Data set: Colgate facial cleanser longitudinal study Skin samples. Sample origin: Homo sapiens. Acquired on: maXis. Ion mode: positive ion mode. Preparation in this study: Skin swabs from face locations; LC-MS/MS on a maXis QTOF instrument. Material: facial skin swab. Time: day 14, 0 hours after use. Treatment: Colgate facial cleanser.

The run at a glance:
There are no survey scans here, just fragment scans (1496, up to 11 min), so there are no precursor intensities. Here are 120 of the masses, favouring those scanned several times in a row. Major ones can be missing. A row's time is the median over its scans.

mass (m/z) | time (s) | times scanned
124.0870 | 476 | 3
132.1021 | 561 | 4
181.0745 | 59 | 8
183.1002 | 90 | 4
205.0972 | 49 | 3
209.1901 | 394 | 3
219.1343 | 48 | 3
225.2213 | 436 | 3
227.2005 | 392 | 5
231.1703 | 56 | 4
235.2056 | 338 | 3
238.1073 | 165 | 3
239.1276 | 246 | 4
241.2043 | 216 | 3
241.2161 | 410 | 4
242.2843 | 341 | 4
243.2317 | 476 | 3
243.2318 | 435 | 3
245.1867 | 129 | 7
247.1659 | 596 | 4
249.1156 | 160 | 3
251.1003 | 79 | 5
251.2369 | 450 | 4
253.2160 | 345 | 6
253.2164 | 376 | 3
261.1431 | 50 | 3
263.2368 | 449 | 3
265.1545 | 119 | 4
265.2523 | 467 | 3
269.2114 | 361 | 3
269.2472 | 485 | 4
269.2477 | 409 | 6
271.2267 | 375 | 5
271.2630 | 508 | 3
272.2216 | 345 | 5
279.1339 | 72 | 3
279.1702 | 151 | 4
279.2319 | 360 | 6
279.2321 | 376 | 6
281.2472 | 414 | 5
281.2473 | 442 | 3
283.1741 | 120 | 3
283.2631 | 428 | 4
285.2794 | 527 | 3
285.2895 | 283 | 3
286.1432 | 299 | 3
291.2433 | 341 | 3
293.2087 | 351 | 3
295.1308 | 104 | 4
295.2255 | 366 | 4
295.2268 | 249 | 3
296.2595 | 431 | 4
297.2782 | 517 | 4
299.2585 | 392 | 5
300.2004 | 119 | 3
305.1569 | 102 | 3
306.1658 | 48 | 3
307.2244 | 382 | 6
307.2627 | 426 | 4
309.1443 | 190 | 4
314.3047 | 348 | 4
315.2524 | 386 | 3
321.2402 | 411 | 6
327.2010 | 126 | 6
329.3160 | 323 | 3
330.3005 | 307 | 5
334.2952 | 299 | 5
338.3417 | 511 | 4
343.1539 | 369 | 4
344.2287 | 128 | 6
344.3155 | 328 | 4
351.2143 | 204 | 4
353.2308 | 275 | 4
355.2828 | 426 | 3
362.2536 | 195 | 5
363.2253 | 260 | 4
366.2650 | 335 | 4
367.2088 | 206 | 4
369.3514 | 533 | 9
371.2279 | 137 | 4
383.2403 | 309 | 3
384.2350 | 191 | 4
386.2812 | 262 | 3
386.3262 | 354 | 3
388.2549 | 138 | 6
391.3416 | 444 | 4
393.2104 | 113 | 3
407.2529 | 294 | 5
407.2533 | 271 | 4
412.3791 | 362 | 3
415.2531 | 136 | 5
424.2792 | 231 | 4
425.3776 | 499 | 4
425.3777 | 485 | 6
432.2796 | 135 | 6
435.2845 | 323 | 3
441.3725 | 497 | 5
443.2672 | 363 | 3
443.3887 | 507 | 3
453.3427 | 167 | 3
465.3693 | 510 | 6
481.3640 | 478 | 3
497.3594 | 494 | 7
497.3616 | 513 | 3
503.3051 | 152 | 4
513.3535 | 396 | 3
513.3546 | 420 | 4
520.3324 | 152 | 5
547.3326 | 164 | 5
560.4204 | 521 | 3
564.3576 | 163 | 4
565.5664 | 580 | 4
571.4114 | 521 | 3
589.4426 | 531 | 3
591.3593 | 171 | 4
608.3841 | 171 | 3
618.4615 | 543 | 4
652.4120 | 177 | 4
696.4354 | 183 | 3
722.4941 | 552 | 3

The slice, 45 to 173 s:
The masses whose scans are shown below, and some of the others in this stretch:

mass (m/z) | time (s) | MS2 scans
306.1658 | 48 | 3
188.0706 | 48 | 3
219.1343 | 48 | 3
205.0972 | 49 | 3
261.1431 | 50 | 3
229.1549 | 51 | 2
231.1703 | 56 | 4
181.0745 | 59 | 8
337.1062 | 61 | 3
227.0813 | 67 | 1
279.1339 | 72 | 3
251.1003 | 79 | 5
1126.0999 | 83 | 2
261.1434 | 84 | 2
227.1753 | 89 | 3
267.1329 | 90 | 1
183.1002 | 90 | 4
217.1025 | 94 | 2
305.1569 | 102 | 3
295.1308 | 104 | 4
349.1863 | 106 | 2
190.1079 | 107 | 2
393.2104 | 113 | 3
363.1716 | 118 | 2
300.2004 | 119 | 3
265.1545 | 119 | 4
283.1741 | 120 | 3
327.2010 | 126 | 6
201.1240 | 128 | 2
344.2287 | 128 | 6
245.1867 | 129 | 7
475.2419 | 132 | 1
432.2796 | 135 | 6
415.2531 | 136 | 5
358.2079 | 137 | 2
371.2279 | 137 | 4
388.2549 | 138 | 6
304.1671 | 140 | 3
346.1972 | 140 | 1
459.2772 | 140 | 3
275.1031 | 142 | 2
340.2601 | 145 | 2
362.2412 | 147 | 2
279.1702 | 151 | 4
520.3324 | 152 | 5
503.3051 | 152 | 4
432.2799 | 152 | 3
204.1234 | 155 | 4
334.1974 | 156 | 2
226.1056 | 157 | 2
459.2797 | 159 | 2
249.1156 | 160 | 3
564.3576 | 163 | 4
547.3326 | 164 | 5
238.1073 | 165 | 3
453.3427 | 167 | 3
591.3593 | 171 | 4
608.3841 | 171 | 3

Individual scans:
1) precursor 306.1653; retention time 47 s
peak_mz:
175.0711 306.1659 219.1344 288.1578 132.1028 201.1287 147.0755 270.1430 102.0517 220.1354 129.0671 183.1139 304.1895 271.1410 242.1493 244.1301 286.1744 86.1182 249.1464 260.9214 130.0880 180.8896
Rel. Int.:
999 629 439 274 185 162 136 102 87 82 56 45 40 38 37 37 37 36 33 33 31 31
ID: Likely formula C12H23N3O6 ([M+H]+, ion C12H24N3O6+). (p = 0.96).
Assigned peaks:
132.1028 C6H14NO2+
147.0755 C5H11N2O3+
175.0711 C6H11N2O4+
183.1139 C9H15N2O2+
219.1344 C9H19N2O4+
270.1430 C12H20N3O4+
306.1659 C12H24N3O6+ precursor

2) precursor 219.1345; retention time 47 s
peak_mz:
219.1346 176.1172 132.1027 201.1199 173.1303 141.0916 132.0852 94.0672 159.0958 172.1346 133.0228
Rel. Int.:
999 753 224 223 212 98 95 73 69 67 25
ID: Ion formula C9H19N2O4+; adduct and structure open. This scan alone may not settle the call.

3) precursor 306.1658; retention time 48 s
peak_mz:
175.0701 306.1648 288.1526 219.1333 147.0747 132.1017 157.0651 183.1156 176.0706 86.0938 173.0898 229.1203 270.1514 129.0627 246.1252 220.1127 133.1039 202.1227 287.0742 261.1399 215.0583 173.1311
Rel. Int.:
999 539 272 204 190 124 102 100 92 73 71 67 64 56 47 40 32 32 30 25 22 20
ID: Likely formula C12H23N3O6 ([M+H]+, ion C12H24N3O6+). This scan alone may not settle the call. (p = 0.70).
Assigned peaks:
132.1017 C6H14NO2+
157.0651 C11H9O+
175.0701 C6H11N2O4+
219.1333 C9H19N2O4+
288.1526 C12H22N3O5+
306.1648 C12H24N3O6+ precursor
Possible structures for C12H23N3O6 [M+H]+ (probability):
13% Ser-Ser-Leu, CC(C)CC(NC(=O)C(CO)NC(=O)C(N)CO)C(=O)O
8% Ser-Ser-Ile, CCC(C)C(NC(=O)C(CO)NC(=O)C(N)CO)C(=O)O
4% Leu-Ser-Ser, CC(C)CC(N)C(=O)NC(CO)C(=O)NC(CO)C(=O)O
3% Ser-Leu-Ser, CC(C)CC(NC(=O)C(N)CO)C(=O)NC(CO)C(=O)O
72% none of these

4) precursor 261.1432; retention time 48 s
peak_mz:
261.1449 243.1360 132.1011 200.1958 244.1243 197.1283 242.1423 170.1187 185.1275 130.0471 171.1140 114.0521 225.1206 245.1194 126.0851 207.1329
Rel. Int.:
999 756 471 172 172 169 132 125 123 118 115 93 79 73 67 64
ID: Best ion formula, uncertain: C11H21N2O5+. This scan alone may not settle the call.

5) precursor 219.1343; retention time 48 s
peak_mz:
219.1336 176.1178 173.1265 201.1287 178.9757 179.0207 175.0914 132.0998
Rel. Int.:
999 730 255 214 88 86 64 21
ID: Best ion formula, uncertain: C9H19N2O4+. This scan alone may not settle the call.

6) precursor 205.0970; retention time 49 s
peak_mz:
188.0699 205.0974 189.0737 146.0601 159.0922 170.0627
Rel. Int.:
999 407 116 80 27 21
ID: Likely Tryptophan, NC(Cc1c[nH]c2ccccc12)C(=O)O (C11H12N2O2, [M+H]+). (p = 0.78).
Assigned peaks:
146.0601 C9H8NO+
188.0699 C11H10NO2+
205.0974 C11H13N2O2+ precursor
Possible structures for C11H12N2O2 [M+H]+ (probability):
78% Tryptophan, NC(Cc1c[nH]c2ccccc12)C(=O)O
22% none of these

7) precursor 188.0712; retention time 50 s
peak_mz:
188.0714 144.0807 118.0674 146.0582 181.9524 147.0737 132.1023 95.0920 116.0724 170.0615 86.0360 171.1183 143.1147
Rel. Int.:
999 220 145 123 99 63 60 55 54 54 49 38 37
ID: Elutes with scan 6, and the two masses fit one molecule, C11H12N2O2, as [M+H]+ there and [M+H-NH3]+ here. The ion is then C11H10NO2+.

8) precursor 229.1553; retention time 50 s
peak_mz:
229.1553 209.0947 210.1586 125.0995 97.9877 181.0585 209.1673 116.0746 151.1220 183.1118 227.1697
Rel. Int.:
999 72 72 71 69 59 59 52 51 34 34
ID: Ion formula C11H21N2O3+; adduct and structure open. This scan alone may not settle the call.

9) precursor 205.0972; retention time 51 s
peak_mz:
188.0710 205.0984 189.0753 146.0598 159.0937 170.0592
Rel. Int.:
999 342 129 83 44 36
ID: Likely Tryptophan, NC(Cc1c[nH]c2ccccc12)C(=O)O (C11H12N2O2, [M+H]+). (p = 0.78).
Assigned peaks:
146.0598 C9H8NO+
188.0710 C11H10NO2+
205.0984 C11H13N2O2+ precursor
Possible structures for C11H12N2O2 [M+H]+ (probability):
78% Tryptophan, NC(Cc1c[nH]c2ccccc12)C(=O)O
22% none of these

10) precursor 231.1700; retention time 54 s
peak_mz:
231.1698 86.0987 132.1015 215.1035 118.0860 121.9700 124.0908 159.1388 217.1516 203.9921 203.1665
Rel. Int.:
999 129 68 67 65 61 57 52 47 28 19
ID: Best ion formula, uncertain: C11H23N2O3+.

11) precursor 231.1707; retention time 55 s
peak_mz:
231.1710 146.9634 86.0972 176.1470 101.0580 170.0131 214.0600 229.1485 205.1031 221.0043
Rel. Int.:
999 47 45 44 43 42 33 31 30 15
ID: Best ion formula, uncertain: C11H23N2O3+. This scan alone may not settle the call.

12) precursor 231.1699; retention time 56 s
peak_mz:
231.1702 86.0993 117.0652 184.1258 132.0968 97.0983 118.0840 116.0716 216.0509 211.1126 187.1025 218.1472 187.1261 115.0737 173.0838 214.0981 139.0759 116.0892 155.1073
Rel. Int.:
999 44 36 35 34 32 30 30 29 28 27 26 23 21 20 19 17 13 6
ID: Ion formula C11H23N2O3+; adduct and structure open. This scan alone may not settle the call.

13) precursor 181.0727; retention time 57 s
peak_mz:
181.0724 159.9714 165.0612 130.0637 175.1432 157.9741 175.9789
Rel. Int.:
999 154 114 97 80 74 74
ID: Best ion formula, uncertain: C7H9N4O2+. This scan alone may not settle the call.

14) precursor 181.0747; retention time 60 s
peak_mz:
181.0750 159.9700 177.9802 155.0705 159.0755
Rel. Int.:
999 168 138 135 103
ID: Reads as inorganic or metal-containing ion. This scan alone may not settle the call. (p = 0.69)

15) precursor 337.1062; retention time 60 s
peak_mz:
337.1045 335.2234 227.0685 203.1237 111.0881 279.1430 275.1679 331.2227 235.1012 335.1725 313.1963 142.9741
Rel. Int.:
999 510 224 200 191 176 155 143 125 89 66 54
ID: Best ion formula, uncertain: C18H18NaO5+. Another ion of the same compound would help confirm this. Some main peaks are unassigned, so the spectrum may be mixed.

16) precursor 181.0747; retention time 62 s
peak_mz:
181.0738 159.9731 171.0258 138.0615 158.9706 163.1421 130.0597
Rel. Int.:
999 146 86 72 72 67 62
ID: Reads as inorganic or metal-containing ion. This scan alone may not settle the call. (p = 0.70)

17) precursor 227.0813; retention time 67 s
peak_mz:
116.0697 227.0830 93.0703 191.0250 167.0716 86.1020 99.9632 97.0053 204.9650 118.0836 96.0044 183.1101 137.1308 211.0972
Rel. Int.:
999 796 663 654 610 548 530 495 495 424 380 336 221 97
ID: Fragments with one fitting formula: 93.0703 C7H9+.

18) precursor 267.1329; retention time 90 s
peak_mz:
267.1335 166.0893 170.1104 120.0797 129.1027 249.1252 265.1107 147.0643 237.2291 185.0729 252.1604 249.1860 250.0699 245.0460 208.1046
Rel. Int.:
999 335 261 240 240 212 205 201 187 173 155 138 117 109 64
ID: Best ion formula, uncertain: C13H19N2O4+. This scan alone may not settle the call.

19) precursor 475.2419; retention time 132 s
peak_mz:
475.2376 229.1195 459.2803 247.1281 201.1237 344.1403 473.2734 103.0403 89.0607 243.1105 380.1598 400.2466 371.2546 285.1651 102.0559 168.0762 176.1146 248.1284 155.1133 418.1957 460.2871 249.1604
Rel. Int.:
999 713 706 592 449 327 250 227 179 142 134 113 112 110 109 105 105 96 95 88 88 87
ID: Fragments with one fitting formula: 102.0559 C4H8NO2+, 89.0607 C4H9O2+. Commonly read as 89.0607 (polyethylene glycol unit), though other structures fit.

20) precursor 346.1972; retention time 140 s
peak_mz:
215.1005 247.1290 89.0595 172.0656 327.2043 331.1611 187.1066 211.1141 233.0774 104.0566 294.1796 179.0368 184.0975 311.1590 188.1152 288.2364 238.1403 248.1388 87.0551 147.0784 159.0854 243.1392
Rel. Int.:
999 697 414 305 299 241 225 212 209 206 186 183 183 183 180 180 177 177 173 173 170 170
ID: Losses from the precursor: H2O + NH3 to 311.1590. Fragments with one fitting formula: 89.0595 C4H9O2+, 87.0551 C3H7N2O+. Commonly read as 89.0595 (polyethylene glycol unit), though other structures fit.

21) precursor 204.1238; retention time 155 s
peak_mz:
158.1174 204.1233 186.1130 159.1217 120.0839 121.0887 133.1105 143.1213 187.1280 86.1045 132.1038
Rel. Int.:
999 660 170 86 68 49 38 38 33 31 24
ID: Ion formula C9H18NO4+; adduct and structure open. (p = 0.92).
Assigned peaks:
158.1174 C8H16NO2+
186.1130 C9H16NO3+
204.1233 C9H18NO4+ precursor

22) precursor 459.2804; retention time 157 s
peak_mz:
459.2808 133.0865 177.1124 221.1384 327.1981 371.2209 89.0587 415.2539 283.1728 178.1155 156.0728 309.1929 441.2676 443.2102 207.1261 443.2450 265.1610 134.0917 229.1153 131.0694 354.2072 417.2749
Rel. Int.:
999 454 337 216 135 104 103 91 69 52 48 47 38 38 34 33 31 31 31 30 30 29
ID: Level 3: C20H42O11 | [M+H]+ | decaethylene glycol or isomer | C(CO)OCCOCCOCCOCCOCCOCCOCCOCCOCCO.
Assigned peaks:
89.0587 C4H9O2+
131.0694 C6H11O3+
133.0865 C6H13O3+
177.1124 C8H17O4+
221.1384 C10H21O5+
283.1728 C12H27O7+
327.1981 C14H31O8+
415.2539 C18H39O10+
441.2676 C20H41O10+
459.2808 C20H43O11+ precursor

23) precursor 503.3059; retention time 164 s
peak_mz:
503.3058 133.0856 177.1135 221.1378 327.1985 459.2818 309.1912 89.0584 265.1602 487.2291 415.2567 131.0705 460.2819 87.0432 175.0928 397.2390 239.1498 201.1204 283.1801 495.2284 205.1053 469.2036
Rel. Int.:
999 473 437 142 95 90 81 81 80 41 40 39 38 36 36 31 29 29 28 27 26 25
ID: Ion formula C22H47O12+; adduct and structure open. May be an in-source fragment. (p = 0.97).
Assigned peaks:
87.0432 C4H7O2+
89.0584 C4H9O2+
131.0705 C6H11O3+
133.0856 C6H13O3+
205.1053 C9H17O5+
221.1378 C10H21O5+
239.1498 C10H23O6+
265.1602 C19H21O+
309.1912 C14H29O7+
327.1985 C14H31O8+
459.2818 C20H43O11+
503.3058 C22H47O12+ precursor

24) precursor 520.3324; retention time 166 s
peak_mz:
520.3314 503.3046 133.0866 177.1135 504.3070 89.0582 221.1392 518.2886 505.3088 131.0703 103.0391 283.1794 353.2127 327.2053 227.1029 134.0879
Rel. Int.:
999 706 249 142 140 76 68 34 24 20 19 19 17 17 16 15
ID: Ion formula C22H50NO12+; adduct and structure open. (p = 1.00).
Assigned peaks:
133.0866 C6H13O3+
221.1392 C10H21O5+
503.3046 C22H47O12+
520.3314 C22H50NO12+ precursor

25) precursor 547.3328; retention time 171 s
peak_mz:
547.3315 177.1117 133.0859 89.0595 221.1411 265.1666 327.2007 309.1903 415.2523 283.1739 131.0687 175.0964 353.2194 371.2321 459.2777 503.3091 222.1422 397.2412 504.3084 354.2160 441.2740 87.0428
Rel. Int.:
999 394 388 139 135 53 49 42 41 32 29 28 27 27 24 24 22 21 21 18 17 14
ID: Ion formula C24H51O13+; adduct and structure open. (p = 0.99).
Assigned peaks:
89.0595 C4H9O2+
133.0859 C6H13O3+
175.0964 C8H15O4+
177.1117 C8H17O4+
283.1739 C12H27O7+
309.1903 C14H29O7+
327.2007 C14H31O8+
353.2194 C16H33O8+
397.2412 C18H37O9+
415.2523 C18H39O10+
459.2777 C20H43O11+
503.3091 C22H47O12+
547.3315 C24H51O13+ precursor

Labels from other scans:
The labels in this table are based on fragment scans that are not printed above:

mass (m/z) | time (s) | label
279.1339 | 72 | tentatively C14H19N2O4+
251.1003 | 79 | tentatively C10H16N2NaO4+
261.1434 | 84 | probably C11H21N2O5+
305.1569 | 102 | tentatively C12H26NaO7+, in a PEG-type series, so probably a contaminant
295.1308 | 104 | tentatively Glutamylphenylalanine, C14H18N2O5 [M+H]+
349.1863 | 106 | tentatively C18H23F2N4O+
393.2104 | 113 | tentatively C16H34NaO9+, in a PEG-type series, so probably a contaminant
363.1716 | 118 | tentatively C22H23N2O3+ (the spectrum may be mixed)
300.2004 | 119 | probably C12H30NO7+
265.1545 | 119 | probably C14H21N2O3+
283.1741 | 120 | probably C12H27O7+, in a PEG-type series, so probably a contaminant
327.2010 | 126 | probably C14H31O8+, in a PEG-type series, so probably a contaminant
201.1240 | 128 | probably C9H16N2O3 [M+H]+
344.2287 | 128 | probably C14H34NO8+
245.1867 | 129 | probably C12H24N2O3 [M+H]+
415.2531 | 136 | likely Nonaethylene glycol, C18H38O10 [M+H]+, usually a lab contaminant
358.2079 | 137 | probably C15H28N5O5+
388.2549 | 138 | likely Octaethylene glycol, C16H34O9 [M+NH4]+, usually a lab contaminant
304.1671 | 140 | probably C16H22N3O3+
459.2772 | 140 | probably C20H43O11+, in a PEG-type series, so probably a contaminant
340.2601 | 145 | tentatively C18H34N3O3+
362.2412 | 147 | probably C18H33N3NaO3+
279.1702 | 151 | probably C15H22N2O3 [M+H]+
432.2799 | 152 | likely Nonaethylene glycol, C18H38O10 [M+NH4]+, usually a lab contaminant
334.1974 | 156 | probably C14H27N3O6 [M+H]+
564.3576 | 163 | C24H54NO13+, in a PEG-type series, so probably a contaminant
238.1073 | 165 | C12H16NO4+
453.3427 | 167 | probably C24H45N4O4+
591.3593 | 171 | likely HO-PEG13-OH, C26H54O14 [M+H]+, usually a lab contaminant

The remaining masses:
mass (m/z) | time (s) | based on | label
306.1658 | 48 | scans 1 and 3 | probably C12H23N3O6 [M+H]+
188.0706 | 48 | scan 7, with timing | probably [M+H-NH3]+ of the molecule that gives 205.0972 (likely Tryptophan)
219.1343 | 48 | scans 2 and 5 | probably C9H19N2O4+
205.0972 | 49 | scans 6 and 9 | likely Tryptophan, C11H12N2O2 [M+H]+
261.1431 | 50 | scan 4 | tentatively C11H21N2O5+
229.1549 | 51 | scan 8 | probably C11H21N2O3+
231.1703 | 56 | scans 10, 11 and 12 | tentatively C11H23N2O3+
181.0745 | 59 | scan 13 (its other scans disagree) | tentatively C7H9N4O2+
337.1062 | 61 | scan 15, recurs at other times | tentatively C18H18NaO5+ (the spectrum may be mixed) (perhaps background, or a peak's tail)
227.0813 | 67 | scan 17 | no label
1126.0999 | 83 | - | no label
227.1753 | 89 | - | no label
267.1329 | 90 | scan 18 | tentatively C13H19N2O4+
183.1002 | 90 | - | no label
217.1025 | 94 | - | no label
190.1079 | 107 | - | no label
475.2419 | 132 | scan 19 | no label
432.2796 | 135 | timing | probably [M+NH4]+ of the molecule that gives 415.2531 (likely Nonaethylene glycol), usually a lab contaminant
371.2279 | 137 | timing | probably [M+H]+ of the molecule that gives 388.2549 (likely Octaethylene glycol), usually a lab contaminant
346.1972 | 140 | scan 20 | no label
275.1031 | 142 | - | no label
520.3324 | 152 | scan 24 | C22H50NO12+, in a PEG-type series, so probably a contaminant
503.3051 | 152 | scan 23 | C22H47O12+, in a PEG-type series, so probably a contaminant
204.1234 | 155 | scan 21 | C9H18NO4+
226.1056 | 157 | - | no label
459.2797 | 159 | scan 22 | tentatively decaethylene glycol or an isomer, C20H42O11 [M+H]+, usually a lab contaminant
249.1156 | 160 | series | probably an ethoxylated polymer, in a series 44.026 Da apart in neutral mass
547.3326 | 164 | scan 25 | C24H51O13+, in a PEG-type series, so probably a contaminant
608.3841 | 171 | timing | probably [M+NH4]+ of the molecule that gives 591.3593 (likely HO-PEG13-OH), usually a lab contaminant

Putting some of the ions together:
- At 49 s, 2 masses probably come from one molecule, likely Tryptophan (C11H12N2O2): 205.0972 [M+H]+ and 188.0706 [M+H-NH3]+.
- At 136 s, 2 masses probably come from one molecule, likely Nonaethylene glycol (C18H38O10), usually a lab contaminant: 415.2531 [M+H]+ and 432.2796 [M+NH4]+.
- At 138 s, 2 masses probably come from one molecule, likely Octaethylene glycol (C16H34O9), usually a lab contaminant: 388.2549 [M+NH4]+ and 371.2279 [M+H]+.
- At 171 s, 2 masses probably come from one molecule, likely HO-PEG13-OH (C26H54O14), usually a lab contaminant: 591.3593 [M+H]+ and 608.3841 [M+NH4]+.